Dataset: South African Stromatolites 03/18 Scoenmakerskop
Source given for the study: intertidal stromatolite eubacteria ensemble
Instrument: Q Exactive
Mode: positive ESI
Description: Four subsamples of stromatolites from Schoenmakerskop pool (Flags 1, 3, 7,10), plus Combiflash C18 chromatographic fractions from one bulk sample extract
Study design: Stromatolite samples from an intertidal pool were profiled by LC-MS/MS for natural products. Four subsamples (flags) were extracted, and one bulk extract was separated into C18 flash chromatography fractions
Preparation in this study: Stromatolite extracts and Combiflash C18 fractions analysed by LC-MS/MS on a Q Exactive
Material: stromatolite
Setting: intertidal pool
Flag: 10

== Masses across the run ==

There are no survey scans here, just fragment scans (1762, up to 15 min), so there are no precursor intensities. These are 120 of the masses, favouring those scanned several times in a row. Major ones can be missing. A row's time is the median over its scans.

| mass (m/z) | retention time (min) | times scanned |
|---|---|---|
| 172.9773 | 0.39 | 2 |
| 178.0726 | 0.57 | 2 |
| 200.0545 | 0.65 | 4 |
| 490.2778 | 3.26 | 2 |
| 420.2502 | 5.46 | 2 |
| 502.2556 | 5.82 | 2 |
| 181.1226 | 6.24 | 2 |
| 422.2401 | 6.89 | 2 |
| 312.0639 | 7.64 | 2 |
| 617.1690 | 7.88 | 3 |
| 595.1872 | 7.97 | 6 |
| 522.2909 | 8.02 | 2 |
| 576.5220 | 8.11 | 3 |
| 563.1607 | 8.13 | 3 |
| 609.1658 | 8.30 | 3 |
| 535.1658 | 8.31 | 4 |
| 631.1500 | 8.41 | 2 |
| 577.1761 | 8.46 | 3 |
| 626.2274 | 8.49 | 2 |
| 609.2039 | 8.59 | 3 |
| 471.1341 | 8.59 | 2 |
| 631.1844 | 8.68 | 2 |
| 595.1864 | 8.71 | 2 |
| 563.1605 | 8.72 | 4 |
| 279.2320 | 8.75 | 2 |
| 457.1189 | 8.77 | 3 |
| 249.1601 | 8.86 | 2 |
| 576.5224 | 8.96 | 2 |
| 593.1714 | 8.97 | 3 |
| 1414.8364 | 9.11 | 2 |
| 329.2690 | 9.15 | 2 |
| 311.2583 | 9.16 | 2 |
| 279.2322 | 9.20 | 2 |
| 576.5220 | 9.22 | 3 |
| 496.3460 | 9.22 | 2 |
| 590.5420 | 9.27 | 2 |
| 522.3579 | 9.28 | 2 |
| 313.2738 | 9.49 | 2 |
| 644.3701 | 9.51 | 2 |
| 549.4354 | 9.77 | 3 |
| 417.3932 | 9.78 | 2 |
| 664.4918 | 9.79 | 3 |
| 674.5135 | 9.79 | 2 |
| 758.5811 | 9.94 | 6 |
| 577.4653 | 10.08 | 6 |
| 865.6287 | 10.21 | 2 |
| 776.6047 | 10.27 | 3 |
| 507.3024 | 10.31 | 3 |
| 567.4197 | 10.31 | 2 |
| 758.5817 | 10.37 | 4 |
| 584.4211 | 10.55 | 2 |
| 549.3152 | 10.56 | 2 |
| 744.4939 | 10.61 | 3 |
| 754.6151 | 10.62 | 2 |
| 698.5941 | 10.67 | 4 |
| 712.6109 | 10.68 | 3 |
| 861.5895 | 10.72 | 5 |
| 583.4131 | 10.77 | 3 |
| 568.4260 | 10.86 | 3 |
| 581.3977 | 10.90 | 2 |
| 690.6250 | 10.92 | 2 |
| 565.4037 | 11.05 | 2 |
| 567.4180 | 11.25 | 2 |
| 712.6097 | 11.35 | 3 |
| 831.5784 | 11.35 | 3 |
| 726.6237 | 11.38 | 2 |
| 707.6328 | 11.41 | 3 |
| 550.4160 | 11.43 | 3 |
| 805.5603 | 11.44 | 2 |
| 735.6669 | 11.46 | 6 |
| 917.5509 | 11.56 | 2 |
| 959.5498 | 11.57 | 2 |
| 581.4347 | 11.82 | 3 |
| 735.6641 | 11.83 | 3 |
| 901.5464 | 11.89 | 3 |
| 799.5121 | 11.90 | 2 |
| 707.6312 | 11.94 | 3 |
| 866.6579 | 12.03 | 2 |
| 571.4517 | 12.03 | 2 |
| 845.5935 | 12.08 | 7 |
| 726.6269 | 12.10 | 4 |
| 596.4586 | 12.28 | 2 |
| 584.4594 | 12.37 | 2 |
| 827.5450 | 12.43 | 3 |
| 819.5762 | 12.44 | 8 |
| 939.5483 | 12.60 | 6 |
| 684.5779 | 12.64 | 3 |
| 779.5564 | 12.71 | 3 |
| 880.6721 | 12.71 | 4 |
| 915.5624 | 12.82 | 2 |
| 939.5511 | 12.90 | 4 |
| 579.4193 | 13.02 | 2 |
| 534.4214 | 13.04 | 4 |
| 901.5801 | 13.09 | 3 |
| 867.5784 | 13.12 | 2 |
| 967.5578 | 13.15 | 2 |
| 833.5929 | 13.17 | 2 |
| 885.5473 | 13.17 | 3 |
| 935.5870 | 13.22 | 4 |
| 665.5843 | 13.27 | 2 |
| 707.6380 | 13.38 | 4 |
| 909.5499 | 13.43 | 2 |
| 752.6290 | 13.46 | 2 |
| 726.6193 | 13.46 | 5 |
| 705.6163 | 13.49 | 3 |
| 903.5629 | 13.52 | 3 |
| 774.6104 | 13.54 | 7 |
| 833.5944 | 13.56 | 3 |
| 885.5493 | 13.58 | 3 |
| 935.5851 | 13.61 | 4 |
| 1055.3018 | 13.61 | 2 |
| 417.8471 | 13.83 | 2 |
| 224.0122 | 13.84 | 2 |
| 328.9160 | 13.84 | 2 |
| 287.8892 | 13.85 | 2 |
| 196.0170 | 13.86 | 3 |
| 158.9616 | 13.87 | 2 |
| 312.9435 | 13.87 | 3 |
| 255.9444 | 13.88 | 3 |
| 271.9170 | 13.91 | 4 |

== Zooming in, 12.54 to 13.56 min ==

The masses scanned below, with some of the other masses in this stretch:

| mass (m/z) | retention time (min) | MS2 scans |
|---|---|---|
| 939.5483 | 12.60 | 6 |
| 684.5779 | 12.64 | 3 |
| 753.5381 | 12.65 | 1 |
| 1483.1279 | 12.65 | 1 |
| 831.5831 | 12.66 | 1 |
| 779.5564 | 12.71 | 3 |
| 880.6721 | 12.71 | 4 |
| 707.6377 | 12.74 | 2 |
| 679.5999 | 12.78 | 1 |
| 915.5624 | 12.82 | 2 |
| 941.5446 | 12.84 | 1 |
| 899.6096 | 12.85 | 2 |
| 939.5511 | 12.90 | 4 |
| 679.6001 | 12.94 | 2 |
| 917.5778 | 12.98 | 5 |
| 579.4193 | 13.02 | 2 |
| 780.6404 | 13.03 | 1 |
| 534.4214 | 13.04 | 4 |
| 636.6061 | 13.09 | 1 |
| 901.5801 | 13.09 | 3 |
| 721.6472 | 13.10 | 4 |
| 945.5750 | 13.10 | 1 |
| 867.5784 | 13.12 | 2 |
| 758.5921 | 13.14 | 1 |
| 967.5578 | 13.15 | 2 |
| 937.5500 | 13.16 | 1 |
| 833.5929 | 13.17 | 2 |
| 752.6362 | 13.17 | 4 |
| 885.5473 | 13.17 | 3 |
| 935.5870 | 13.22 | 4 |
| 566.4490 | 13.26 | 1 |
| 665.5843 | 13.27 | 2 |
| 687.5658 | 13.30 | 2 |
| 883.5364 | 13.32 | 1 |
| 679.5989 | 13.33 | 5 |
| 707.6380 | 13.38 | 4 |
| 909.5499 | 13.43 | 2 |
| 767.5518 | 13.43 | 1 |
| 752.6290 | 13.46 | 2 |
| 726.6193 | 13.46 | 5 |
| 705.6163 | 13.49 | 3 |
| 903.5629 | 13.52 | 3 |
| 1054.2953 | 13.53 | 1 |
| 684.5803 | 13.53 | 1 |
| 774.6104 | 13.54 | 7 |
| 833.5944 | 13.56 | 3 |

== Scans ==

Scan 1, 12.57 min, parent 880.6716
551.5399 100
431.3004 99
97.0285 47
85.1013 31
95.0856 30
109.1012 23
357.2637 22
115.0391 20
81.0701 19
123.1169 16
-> Small ions: 123.1169 C9H15+, 115.0391 C5H7O3+, 109.1012 C8H13+, 97.0285 C5H5O2+, 95.0856 C7H11+, 85.1013 C6H13+, 81.0701 C6H9+.

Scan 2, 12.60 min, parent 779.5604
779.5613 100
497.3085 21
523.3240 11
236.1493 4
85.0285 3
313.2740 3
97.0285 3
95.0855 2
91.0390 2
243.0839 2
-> Small ions: 97.0285 C5H5O2+, 95.0855 C7H11+, 91.0390 C3H7O3+, 85.0285 C4H5O2+.

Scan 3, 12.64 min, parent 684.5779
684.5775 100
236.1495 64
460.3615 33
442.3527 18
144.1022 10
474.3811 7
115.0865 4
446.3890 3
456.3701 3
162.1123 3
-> DGTS 30:0, C40H77NO7, [M+H]+; DGTS or DGTA betaine lipid by its class-specific fragments. Sum composition; the individual chains are not resolved.
Fragment ions:
m/z 684.5775 precursor
m/z 474.3811 C26H52NO6+
m/z 456.3701 C26H50NO5+
m/z 442.3527 C25H48NO5+
m/z 236.1495 C10H22NO5+
m/z 162.1123 C7H16NO3+
m/z 144.1022 C7H14NO2+

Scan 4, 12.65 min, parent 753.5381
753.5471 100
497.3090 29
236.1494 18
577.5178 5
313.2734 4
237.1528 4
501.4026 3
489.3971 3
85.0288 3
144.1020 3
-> Small ions: 144.1020 C7H14NO2+, 85.0288 C4H5O2+.

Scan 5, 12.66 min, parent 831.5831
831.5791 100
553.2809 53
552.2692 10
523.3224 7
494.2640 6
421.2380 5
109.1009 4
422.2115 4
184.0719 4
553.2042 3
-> Small ions: 109.1009 C8H13+.

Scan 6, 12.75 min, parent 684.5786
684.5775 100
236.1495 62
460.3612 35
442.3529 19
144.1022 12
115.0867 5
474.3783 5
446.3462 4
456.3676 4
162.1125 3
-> [M+H]+ of DGTS 30:0, C40H77NO7 (rule-based lipid annotation). Only the total of carbons and double bonds is known.
Fragment ions:
m/z 684.5775 precursor
m/z 474.3783 C26H52NO6+
m/z 456.3676 C26H50NO5+
m/z 446.3462 C24H48NO6+
m/z 442.3529 C25H48NO5+
m/z 236.1495 C10H22NO5+
m/z 162.1125 C7H16NO3+
m/z 144.1022 C7H14NO2+

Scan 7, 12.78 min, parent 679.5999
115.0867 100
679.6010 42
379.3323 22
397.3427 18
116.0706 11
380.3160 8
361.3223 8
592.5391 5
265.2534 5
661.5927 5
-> C41H79N2O5+; most likely C41H78N2O5 as [M+H]+. No structure assigned. (p = 0.98).
Fragment ions:
m/z 679.6010 precursor
m/z 397.3427 C23H45N2O3+
m/z 380.3160 C23H42NO3+
m/z 379.3323 C23H43N2O2+
m/z 361.3223 C23H41N2O+
m/z 265.2534 C18H33O+
m/z 116.0706 C5H10NO2+
m/z 115.0867 C5H11N2O+
Ranked candidates for C41H78N2O5 [M+H]+:
CCCCCCCCC=CCCCCCCCC(=O)OC(CCCCCCCCCCCCCCC)CC(=O)NC(CCCN)C(=O)O (in silico): 0.10
CCCCCCCCC=CCCCCCCCC(=O)OC(CCCCCCCCC)CCCCCCCC(=O)NC(CCCN)C(=O)O: 0.10
other: 0.80

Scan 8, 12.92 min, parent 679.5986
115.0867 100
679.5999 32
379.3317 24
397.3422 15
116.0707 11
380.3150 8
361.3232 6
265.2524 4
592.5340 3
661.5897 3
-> C41H79N2O5+; most likely C41H78N2O5 as [M+H]+. No structure assigned. (p = 0.98).
Fragment ions:
m/z 679.5999 precursor
m/z 397.3422 C23H45N2O3+
m/z 380.3150 C23H42NO3+
m/z 379.3317 C23H43N2O2+
m/z 361.3232 C23H41N2O+
m/z 265.2524 C18H33O+
m/z 116.0707 C5H10NO2+
m/z 115.0867 C5H11N2O+
Ranked candidates for C41H78N2O5 [M+H]+:
CCCCCCCCC=CCCCCCCCC(=O)OC(CCCCCCCCCCCCCCC)CC(=O)NC(CCCN)C(=O)O (in silico): 0.10
CCCCCCCCC=CCCCCCCCC(=O)OC(CCCCCCCCC)CCCCCCCC(=O)NC(CCCN)C(=O)O: 0.10
other: 0.80

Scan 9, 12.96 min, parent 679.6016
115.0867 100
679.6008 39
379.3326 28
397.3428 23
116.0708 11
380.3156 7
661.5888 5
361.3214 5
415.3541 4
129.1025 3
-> C41H79N2O5+; most likely C41H78N2O5 as [M+H]+. No structure assigned. (p = 0.98).
Fragment ions:
m/z 679.6008 precursor
m/z 661.5888 C41H77N2O4+ (H2O lost)
m/z 415.3541 C23H47N2O4+
m/z 397.3428 C23H45N2O3+
m/z 380.3156 C23H42NO3+
m/z 379.3326 C23H43N2O2+
m/z 361.3214 C23H41N2O+
m/z 116.0708 C5H10NO2+
m/z 115.0867 C5H11N2O+
Ranked candidates for C41H78N2O5 [M+H]+:
CCCCCCCCC=CCCCCCCCC(=O)OC(CCCCCCCCCCCCCCC)CC(=O)NC(CCCN)C(=O)O (in silico): 0.10
CCCCCCCCC=CCCCCCCCC(=O)OC(CCCCCCCCC)CCCCCCCC(=O)NC(CCCN)C(=O)O: 0.10
other: 0.80

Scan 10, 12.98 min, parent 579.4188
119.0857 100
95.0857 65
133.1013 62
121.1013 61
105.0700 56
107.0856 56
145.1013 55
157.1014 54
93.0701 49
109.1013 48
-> Ranked ion formulas (unconfirmed): C41H55O2+, score 0.43. Small ions: 157.1014 C12H13+, 145.1013 C11H13+, 133.1013 C10H13+, 121.1013 C9H13+, 119.0857 C9H11+, 109.1013 C8H13+, 107.0856 C8H11+, 105.0700 C8H9+, 95.0857 C7H11+, 93.0701 C7H9+.

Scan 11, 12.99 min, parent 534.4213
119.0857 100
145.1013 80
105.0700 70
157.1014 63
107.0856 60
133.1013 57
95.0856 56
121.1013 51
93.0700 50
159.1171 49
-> Small ions: 159.1171 C12H15+, 157.1014 C12H13+, 145.1013 C11H13+, 133.1013 C10H13+, 121.1013 C9H13+, 119.0857 C9H11+, 107.0856 C8H11+, 105.0700 C8H9+, 95.0856 C7H11+, 93.0700 C7H9+.

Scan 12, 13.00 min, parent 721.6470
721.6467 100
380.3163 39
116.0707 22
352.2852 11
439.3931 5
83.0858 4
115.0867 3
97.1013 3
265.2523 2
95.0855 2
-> Ranked ion formulas (unconfirmed): C44H85N2O5+, score 0.50. Assuming C44H85N2O5+: fragments: 380.3163 C23H42NO3+, 352.2852 C21H38NO3+, 265.2523 C18H33O+, 116.0707 C5H10NO2+, 115.0867 C5H11N2O+, 97.1013 C7H13+, 95.0855 C7H11+, 83.0858 C6H11+.

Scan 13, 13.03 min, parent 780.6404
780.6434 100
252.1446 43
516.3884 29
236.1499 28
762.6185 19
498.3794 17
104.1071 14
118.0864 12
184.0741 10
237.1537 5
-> Small ions: 118.0864 C5H12NO2+, 104.1071 C5H14NO+.

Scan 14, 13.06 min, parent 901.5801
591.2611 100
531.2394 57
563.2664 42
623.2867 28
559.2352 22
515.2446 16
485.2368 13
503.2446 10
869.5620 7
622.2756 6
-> C56H77N4O6+; most likely C56H76N4O6 as [M+H]+. No structure assigned. (p = 0.94).
Fragment ions:
m/z 869.5620 C55H73N4O5+ (CH4O lost)
m/z 623.2867 C36H39N4O6+
m/z 591.2611 C35H35N4O5+
m/z 563.2664 C34H35N4O4+
m/z 559.2352 C34H31N4O4+
m/z 531.2394 C33H31N4O3+
m/z 485.2368 C34H31NO2+•

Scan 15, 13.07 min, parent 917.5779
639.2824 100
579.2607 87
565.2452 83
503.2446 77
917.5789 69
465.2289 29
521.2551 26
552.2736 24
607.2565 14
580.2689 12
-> Ion formula probably C56H77N4O7+. (p = 0.54).
Fragment ions:
m/z 917.5789 precursor
m/z 639.2824 C36H39N4O7+
m/z 607.2565 C35H35N4O6+
m/z 580.2689 C36H38NO6+
m/z 579.2607 C34H35N4O5+
m/z 565.2452 C33H33N4O5+
Ranked candidates for C56H76N4O7 [M+H]+:
C=Cc1c(C)c2cc3nc(c4c5nc(cc6[nH]c(cc1[nH]2)c(C)c6CC)C(C)=C5C(=O)OC4(OC)C(=O)OC)C(CCC(=O)OCC=C(C)CCCC(C)CCCC(C)CCCC(C)C)C3C: 0.27
C=Cc1c2[nH]c(c1C)C=C1N=C(C(=C(O)C(=O)OC)C3=NC(=CC4=NC(=C2)C(C)=C4CC)C(C)=C3C(=O)OC)C(CCC(=O)OCC=C(C)CCCC(C)CCCC(C)CCCC(C)C)C1C: 0.04
other: 0.69

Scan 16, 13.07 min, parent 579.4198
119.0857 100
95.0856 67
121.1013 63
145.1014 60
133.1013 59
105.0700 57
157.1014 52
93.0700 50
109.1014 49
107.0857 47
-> Ranked ion formulas (unconfirmed): C41H55O2+, score 0.85. The first would be C41H54O2 as [M+H]+. Assuming C41H55O2+: fragments: 157.1014 C12H13+, 145.1014 C11H13+, 133.1013 C10H13+, 121.1013 C9H13+, 119.0857 C9H11+, 109.1014 C8H13+, 107.0857 C8H11+, 105.0700 C8H9+, 95.0856 C7H11+, 93.0700 C7H9+.

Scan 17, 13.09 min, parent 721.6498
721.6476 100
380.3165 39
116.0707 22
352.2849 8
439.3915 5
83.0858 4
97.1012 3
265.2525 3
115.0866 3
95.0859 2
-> Small ions: 116.0707 C5H10NO2+, 115.0866 C5H11N2O+, 97.1012 C7H13+, 95.0859 C7H11+, 83.0858 C6H11+.

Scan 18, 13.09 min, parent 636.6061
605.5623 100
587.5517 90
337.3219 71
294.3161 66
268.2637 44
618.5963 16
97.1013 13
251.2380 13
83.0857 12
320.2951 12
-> Ranked ion formulas (unconfirmed): C39H78N3O3+, score 0.64. The first would be C39H77N3O3 as [M+H]+. Assuming C39H78N3O3+: assigned product ions: 618.5963 C39H76N3O2+, 605.5623 C38H73N2O3+, 587.5517 C38H71N2O2+, 337.3219 C21H41N2O+, 320.2951 C21H38NO+, 294.3161 C20H40N+, 268.2637 C17H34NO+, 251.2380 C17H31O+, 97.1013 C7H13+, 83.0857 C6H11+. Losses from the precursor: H2O to 618.5963, CH5N to 605.5623.

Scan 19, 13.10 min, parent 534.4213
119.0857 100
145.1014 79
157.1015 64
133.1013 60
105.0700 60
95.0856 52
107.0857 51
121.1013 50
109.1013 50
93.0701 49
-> Small ions: 157.1015 C12H13+, 145.1014 C11H13+, 133.1013 C10H13+, 121.1013 C9H13+, 119.0857 C9H11+, 109.1013 C8H13+, 107.0857 C8H11+, 105.0700 C8H9+, 95.0856 C7H11+, 93.0701 C7H9+.

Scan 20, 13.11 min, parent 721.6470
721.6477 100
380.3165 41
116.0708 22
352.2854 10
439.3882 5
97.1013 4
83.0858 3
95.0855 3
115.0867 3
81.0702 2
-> Ranked ion formulas (unconfirmed): C44H85N2O5+, score 0.38. Small ions: 116.0708 C5H10NO2+, 115.0867 C5H11N2O+, 97.1013 C7H13+, 95.0855 C7H11+, 83.0858 C6H11+, 81.0702 C6H9+.

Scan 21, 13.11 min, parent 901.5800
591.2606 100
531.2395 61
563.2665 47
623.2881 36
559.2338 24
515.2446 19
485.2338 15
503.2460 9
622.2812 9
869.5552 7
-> C56H77N4O6+; most likely C56H76N4O6 as [M+H]+. No structure assigned. (p = 0.94).
Fragment ions:
m/z 869.5552 C55H73N4O5+ (CH4O lost)
m/z 623.2881 C36H39N4O6+
m/z 591.2606 C35H35N4O5+
m/z 563.2665 C34H35N4O4+
m/z 559.2338 C34H31N4O4+
m/z 531.2395 C33H31N4O3+

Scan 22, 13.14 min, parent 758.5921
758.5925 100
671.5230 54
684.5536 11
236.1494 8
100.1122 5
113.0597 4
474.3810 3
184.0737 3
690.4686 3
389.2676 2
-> DGTS or DGTA betaine lipid; DGTS 36:5; C46H79NO7; [M+H]+.
Fragment ions:
m/z 758.5925 precursor
m/z 671.5230 C42H71O6+ (C4H9NO lost)
m/z 474.3810 C26H52NO6+
m/z 389.2676 C24H37O4+
m/z 236.1494 C10H22NO5+
m/z 113.0597 C6H9O2+
m/z 100.1122 C6H14N+

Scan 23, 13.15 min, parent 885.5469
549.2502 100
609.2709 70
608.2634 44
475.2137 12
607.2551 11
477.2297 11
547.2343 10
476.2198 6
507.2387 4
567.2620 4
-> Ion formula probably C45H83NaO13P+. This spectrum alone may not be enough to confirm it.

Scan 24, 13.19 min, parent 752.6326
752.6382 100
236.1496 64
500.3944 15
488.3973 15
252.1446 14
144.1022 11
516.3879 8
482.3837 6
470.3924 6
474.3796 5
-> Small ions: 144.1022 C7H14NO2+.

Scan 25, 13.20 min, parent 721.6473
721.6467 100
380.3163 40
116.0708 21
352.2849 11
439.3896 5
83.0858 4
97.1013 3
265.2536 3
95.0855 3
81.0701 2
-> Ranked ion formulas (unconfirmed): C44H85N2O5+, score 0.25. Small ions: 116.0708 C5H10NO2+, 97.1013 C7H13+, 95.0855 C7H11+, 83.0858 C6H11+, 81.0701 C6H9+.

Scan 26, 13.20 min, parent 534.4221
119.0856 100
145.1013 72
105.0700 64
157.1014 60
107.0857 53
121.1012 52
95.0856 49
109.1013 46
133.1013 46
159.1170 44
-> Small ions: 159.1170 C12H15+, 157.1014 C12H13+, 145.1013 C11H13+, 133.1013 C10H13+, 121.1012 C9H13+, 119.0856 C9H11+, 109.1013 C8H13+, 107.0857 C8H11+, 105.0700 C8H9+, 95.0856 C7H11+.

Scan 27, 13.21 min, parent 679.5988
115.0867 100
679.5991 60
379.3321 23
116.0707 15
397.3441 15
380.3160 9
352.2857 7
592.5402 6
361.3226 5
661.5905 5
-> C41H79N2O5+; most likely C41H78N2O5 as [M+H]+. No structure assigned. (p = 0.97).
Fragment ions:
m/z 679.5991 precursor
m/z 661.5905 C41H77N2O4+ (H2O lost)
m/z 397.3441 C23H45N2O3+
m/z 380.3160 C23H42NO3+
m/z 379.3321 C23H43N2O2+
m/z 361.3226 C23H41N2O+
m/z 352.2857 C21H38NO3+
m/z 116.0707 C5H10NO2+
m/z 115.0867 C5H11N2O+
Ranked candidates for C41H78N2O5 [M+H]+:
CCCCCCCCC=CCCCCCCCC(=O)OC(CCCCCCCCCCCCCCC)CC(=O)NC(CCCN)C(=O)O (in silico): 0.10
CCCCCCCCC=CCCCCCCCC(=O)OC(CCCCCCCCC)CCCCCCCC(=O)NC(CCCN)C(=O)O: 0.10
other: 0.80

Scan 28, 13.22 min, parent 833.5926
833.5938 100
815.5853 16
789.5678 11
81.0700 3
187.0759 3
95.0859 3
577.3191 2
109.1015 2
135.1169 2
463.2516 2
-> Small ions: 135.1169 C10H15+, 109.1015 C8H13+, 95.0859 C7H11+, 81.0700 C6H9+.

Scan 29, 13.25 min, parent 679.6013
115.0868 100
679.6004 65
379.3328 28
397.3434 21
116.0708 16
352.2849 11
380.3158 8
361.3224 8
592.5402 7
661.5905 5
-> C41H79N2O5+; most likely C41H78N2O5 as [M+H]+. No structure assigned. (p = 0.96). Likely class: Carboxylic acids and derivatives.
Fragment ions:
m/z 679.6004 precursor
m/z 661.5905 C41H77N2O4+ (H2O lost)
m/z 397.3434 C23H45N2O3+
m/z 380.3158 C23H42NO3+
m/z 379.3328 C23H43N2O2+
m/z 361.3224 C23H41N2O+
m/z 352.2849 C21H38NO3+
m/z 116.0708 C5H10NO2+
m/z 115.0868 C5H11N2O+
Ranked candidates for C41H78N2O5 [M+H]+:
CCCCCCCCC=CCCCCCCCC(=O)OC(CCCCCCCCCCCCCCC)CC(=O)NC(CCCN)C(=O)O (in silico): 0.10
CCCCCCCCC=CCCCCCCCC(=O)OC(CCCCCCCCC)CCCCCCCC(=O)NC(CCCN)C(=O)O: 0.10
other: 0.80

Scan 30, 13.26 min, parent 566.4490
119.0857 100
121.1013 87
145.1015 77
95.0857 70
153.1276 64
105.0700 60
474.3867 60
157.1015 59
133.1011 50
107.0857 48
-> Small ions: 157.1015 C12H13+, 153.1276 C10H17O+, 145.1015 C11H13+, 133.1011 C10H13+, 121.1013 C9H13+, 119.0857 C9H11+, 107.0857 C8H11+, 105.0700 C8H9+, 95.0857 C7H11+.

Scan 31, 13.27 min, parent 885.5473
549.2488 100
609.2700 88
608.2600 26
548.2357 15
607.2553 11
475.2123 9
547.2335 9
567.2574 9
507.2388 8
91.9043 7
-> Ion formula probably C45H83NaO13P+. This spectrum alone may not be enough to confirm it. (p = 0.65).
Fragment ions:
m/z 609.2700 C27H46O13P+
m/z 567.2574 C25H44O12P+
m/z 549.2488 C25H42O11P+

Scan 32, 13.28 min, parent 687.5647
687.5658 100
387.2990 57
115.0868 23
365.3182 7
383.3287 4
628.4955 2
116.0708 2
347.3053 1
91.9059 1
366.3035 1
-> C40H76N2NaO5+; most likely C40H76N2O5 as [M+Na]+. No structure assigned. (p = 0.95).
Fragment ions:
m/z 687.5658 precursor
m/z 387.2990 C22H40N2NaO2+
m/z 115.0868 C5H11N2O+
Ranked candidates for C40H76N2O5 [M+Na]+:
CCCCCCCCC=CCCCCCCCC(=O)OC(CCCCCCCC)CCCCCCCC(=O)NC(CCCN)C(=O)O: 0.11
CCCCCCCCC=CCCCCCCCC(=O)OC(CCCCCCCCCCCCCC)CC(=O)NC(CCCN)C(=O)O (in silico): 0.07
other: 0.82

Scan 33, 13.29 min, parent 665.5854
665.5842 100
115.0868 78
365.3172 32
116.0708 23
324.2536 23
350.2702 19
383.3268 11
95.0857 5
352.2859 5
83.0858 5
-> Appears at about the same time as scan 32, and the two masses fit one molecule, C40H76N2O5, as [M+Na]+ there and [M+H]+ here. The ion is then C40H77N2O5+.
Fragment ions:
m/z 665.5842 precursor
m/z 383.3268 C22H43N2O3+
m/z 365.3172 C22H41N2O2+
m/z 352.2859 C21H38NO3+
m/z 350.2702 C21H36NO3+
m/z 324.2536 C19H34NO3+
m/z 116.0708 C5H10NO2+
m/z 115.0868 C5H11N2O+
m/z 95.0857 C7H11+
m/z 83.0858 C6H11+
Ranked candidates for C40H76N2O5 [M+H]+:
CCCCCCCCC=CCCCCCCCC(=O)OC(CCCCCCCC)CCCCCCCC(=O)NC(CCCN)C(=O)O: 0.07
CCCCCCCCC=CCCCCCCCC(=O)OC(CCCCCCCCCCCCCC)CC(=O)NC(CCCN)C(=O)O (in silico): 0.03
other: 0.90

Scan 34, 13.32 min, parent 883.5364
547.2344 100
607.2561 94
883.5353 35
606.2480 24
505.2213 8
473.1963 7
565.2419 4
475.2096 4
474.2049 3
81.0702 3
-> Ion formula probably C55H71N4O6+. (p = 0.67).
Fragment ions:
m/z 883.5353 precursor
m/z 607.2561 C35H35N4O6+
m/z 606.2480 C35H34N4O6+•
m/z 547.2344 C33H31N4O4+
Ranked candidates for C55H70N4O6 [M+H]+:
C=Cc1c(C)c2cc3nc(c4c5[nH]c(cc6nc(cc1[nH]2)C(C=O)=C6CC)c(C)c5C(=O)C4C(=O)OC)C(CCC(=O)OCC=C(C)CCCC(C)CCCC(C)CCC=C(C)C)C3C (in silico): 0.08
C=CC1=C(C)C2=NC1=CC1=NC(=C(CC)C1=CO)C=C1N=C3C(=C1C)C(=O)C(C(=O)OC)C3=C1NC(=C2)C(C)C1CCC(=O)OCC=C(C)CCCC(C)CCCC1(C)CCC1C(C)C: 0.06
C=CC1=C(C)C2=NC1=CC1=NC(=CC3=NC4=C(C5=NC(=C2)C(C)C5CCC(=O)OCC=C(C)CCCC(C)CCCC(C)CCC=C(C)C)C(O)(C(=O)OC)C(=O)C4=C3C)C(CC)=C1C (in silico): 0.04
other: 0.82

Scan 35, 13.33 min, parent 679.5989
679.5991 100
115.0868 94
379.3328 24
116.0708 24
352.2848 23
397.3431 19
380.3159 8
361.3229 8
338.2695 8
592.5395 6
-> C41H79N2O5+; most likely C41H78N2O5 as [M+H]+. No structure assigned. (p = 0.95).
Fragment ions:
m/z 679.5991 precursor
m/z 397.3431 C23H45N2O3+
m/z 380.3159 C23H42NO3+
m/z 379.3328 C23H43N2O2+
m/z 361.3229 C23H41N2O+
m/z 352.2848 C21H38NO3+
m/z 338.2695 C20H36NO3+
m/z 116.0708 C5H10NO2+
m/z 115.0868 C5H11N2O+
Ranked candidates for C41H78N2O5 [M+H]+:
CCCCCCCCC=CCCCCCCCC(=O)OC(CCCCCCCCCCCCCCC)CC(=O)NC(CCCN)C(=O)O (in silico): 0.10
CCCCCCCCC=CCCCCCCCC(=O)OC(CCCCCCCCC)CCCCCCCC(=O)NC(CCCN)C(=O)O: 0.10
other: 0.80

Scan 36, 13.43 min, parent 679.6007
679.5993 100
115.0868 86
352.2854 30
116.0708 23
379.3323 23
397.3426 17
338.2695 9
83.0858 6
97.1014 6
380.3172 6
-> C41H79N2O5+; most likely C41H78N2O5 as [M+H]+. No structure assigned. (p = 0.94).
Fragment ions:
m/z 679.5993 precursor
m/z 397.3426 C23H45N2O3+
m/z 380.3172 C23H42NO3+
m/z 379.3323 C23H43N2O2+
m/z 352.2854 C21H38NO3+
m/z 338.2695 C20H36NO3+
m/z 116.0708 C5H10NO2+
m/z 115.0868 C5H11N2O+
m/z 97.1014 C7H13+
m/z 83.0858 C6H11+
Ranked candidates for C41H78N2O5 [M+H]+:
CCCCCCCCC=CCCCCCCCC(=O)OC(CCCCCCCCCCCCCCC)CC(=O)NC(CCCN)C(=O)O (in silico): 0.10
CCCCCCCCC=CCCCCCCCC(=O)OC(CCCCCCCCC)CCCCCCCC(=O)NC(CCCN)C(=O)O: 0.10
other: 0.80

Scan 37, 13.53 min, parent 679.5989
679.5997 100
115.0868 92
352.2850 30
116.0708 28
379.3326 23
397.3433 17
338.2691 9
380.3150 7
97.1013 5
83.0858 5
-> C41H79N2O5+; most likely C41H78N2O5 as [M+H]+. No structure assigned. (p = 0.95). Likely class: Carboxylic acids and derivatives.
Fragment ions:
m/z 679.5997 precursor
m/z 397.3433 C23H45N2O3+
m/z 380.3150 C23H42NO3+
m/z 379.3326 C23H43N2O2+
m/z 352.2850 C21H38NO3+
m/z 338.2691 C20H36NO3+
m/z 116.0708 C5H10NO2+
m/z 115.0868 C5H11N2O+
m/z 97.1013 C7H13+
m/z 83.0858 C6H11+
Ranked candidates for C41H78N2O5 [M+H]+:
CCCCCCCCC=CCCCCCCCC(=O)OC(CCCCCCCCCCCCCCC)CC(=O)NC(CCCN)C(=O)O (in silico): 0.10
CCCCCCCCC=CCCCCCCCC(=O)OC(CCCCCCCCC)CCCCCCCC(=O)NC(CCCN)C(=O)O: 0.10
other: 0.80

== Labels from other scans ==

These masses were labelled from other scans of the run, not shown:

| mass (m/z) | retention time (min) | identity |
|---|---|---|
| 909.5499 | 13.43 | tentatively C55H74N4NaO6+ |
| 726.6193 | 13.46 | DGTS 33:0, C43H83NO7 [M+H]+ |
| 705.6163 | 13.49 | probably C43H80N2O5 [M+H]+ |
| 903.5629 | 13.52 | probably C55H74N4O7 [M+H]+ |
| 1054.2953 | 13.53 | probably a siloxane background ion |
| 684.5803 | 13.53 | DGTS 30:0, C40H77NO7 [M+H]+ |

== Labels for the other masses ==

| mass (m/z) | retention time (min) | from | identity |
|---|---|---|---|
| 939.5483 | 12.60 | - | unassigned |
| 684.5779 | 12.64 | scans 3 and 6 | DGTS 30:0, C40H77NO7 [M+H]+ |
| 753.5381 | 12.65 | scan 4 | unassigned |
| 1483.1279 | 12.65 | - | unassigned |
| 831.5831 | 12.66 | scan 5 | unassigned |
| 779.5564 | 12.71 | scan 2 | unassigned |
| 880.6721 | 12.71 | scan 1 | unassigned |
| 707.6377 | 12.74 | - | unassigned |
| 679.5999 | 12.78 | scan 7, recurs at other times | probably C41H78N2O5 [M+H]+ (perhaps background, or a peak's tail) |
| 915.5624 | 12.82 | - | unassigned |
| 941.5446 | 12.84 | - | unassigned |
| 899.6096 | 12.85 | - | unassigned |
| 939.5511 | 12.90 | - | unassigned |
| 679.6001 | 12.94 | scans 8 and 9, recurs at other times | probably C41H78N2O5 [M+H]+ (perhaps background, or a peak's tail) |
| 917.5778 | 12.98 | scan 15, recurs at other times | tentatively C56H77N4O7+ (perhaps background, or a peak's tail) |
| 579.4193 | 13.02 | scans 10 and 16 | unassigned |
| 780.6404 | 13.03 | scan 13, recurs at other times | unassigned (perhaps background, or a peak's tail) |
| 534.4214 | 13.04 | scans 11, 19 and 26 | unassigned |
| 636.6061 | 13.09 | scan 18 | unassigned |
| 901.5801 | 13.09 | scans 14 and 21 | probably C56H76N4O6 [M+H]+ |
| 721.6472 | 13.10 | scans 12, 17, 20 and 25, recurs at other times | unassigned (perhaps background, or a peak's tail) |
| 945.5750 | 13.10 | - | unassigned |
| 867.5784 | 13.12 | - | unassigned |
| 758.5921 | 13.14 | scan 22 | DGTS 36:5, C46H79NO7 [M+H]+ |
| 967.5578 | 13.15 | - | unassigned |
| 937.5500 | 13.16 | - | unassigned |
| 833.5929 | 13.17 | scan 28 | unassigned |
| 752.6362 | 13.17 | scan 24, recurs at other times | unassigned (perhaps background, or a peak's tail) |
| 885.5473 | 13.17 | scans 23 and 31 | tentatively C45H83NaO13P+ |
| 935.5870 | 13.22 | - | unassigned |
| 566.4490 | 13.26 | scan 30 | unassigned |
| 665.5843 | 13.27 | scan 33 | probably C40H76N2O5 [M+H]+ |
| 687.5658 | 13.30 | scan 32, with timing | probably [M+Na]+ of the molecule that gives 665.5843 (C40H76N2O5) |
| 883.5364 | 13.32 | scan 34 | tentatively C55H71N4O6+ |
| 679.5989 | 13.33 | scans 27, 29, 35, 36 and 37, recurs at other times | probably C41H78N2O5 [M+H]+ (perhaps background, or a peak's tail) |
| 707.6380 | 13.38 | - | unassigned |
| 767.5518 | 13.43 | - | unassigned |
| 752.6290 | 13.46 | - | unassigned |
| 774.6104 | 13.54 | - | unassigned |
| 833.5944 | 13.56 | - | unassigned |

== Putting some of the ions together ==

- At 13.27 min, 2 masses probably come from one molecule, C40H76N2O5: 665.5843 [M+H]+ and 687.5658 [M+Na]+.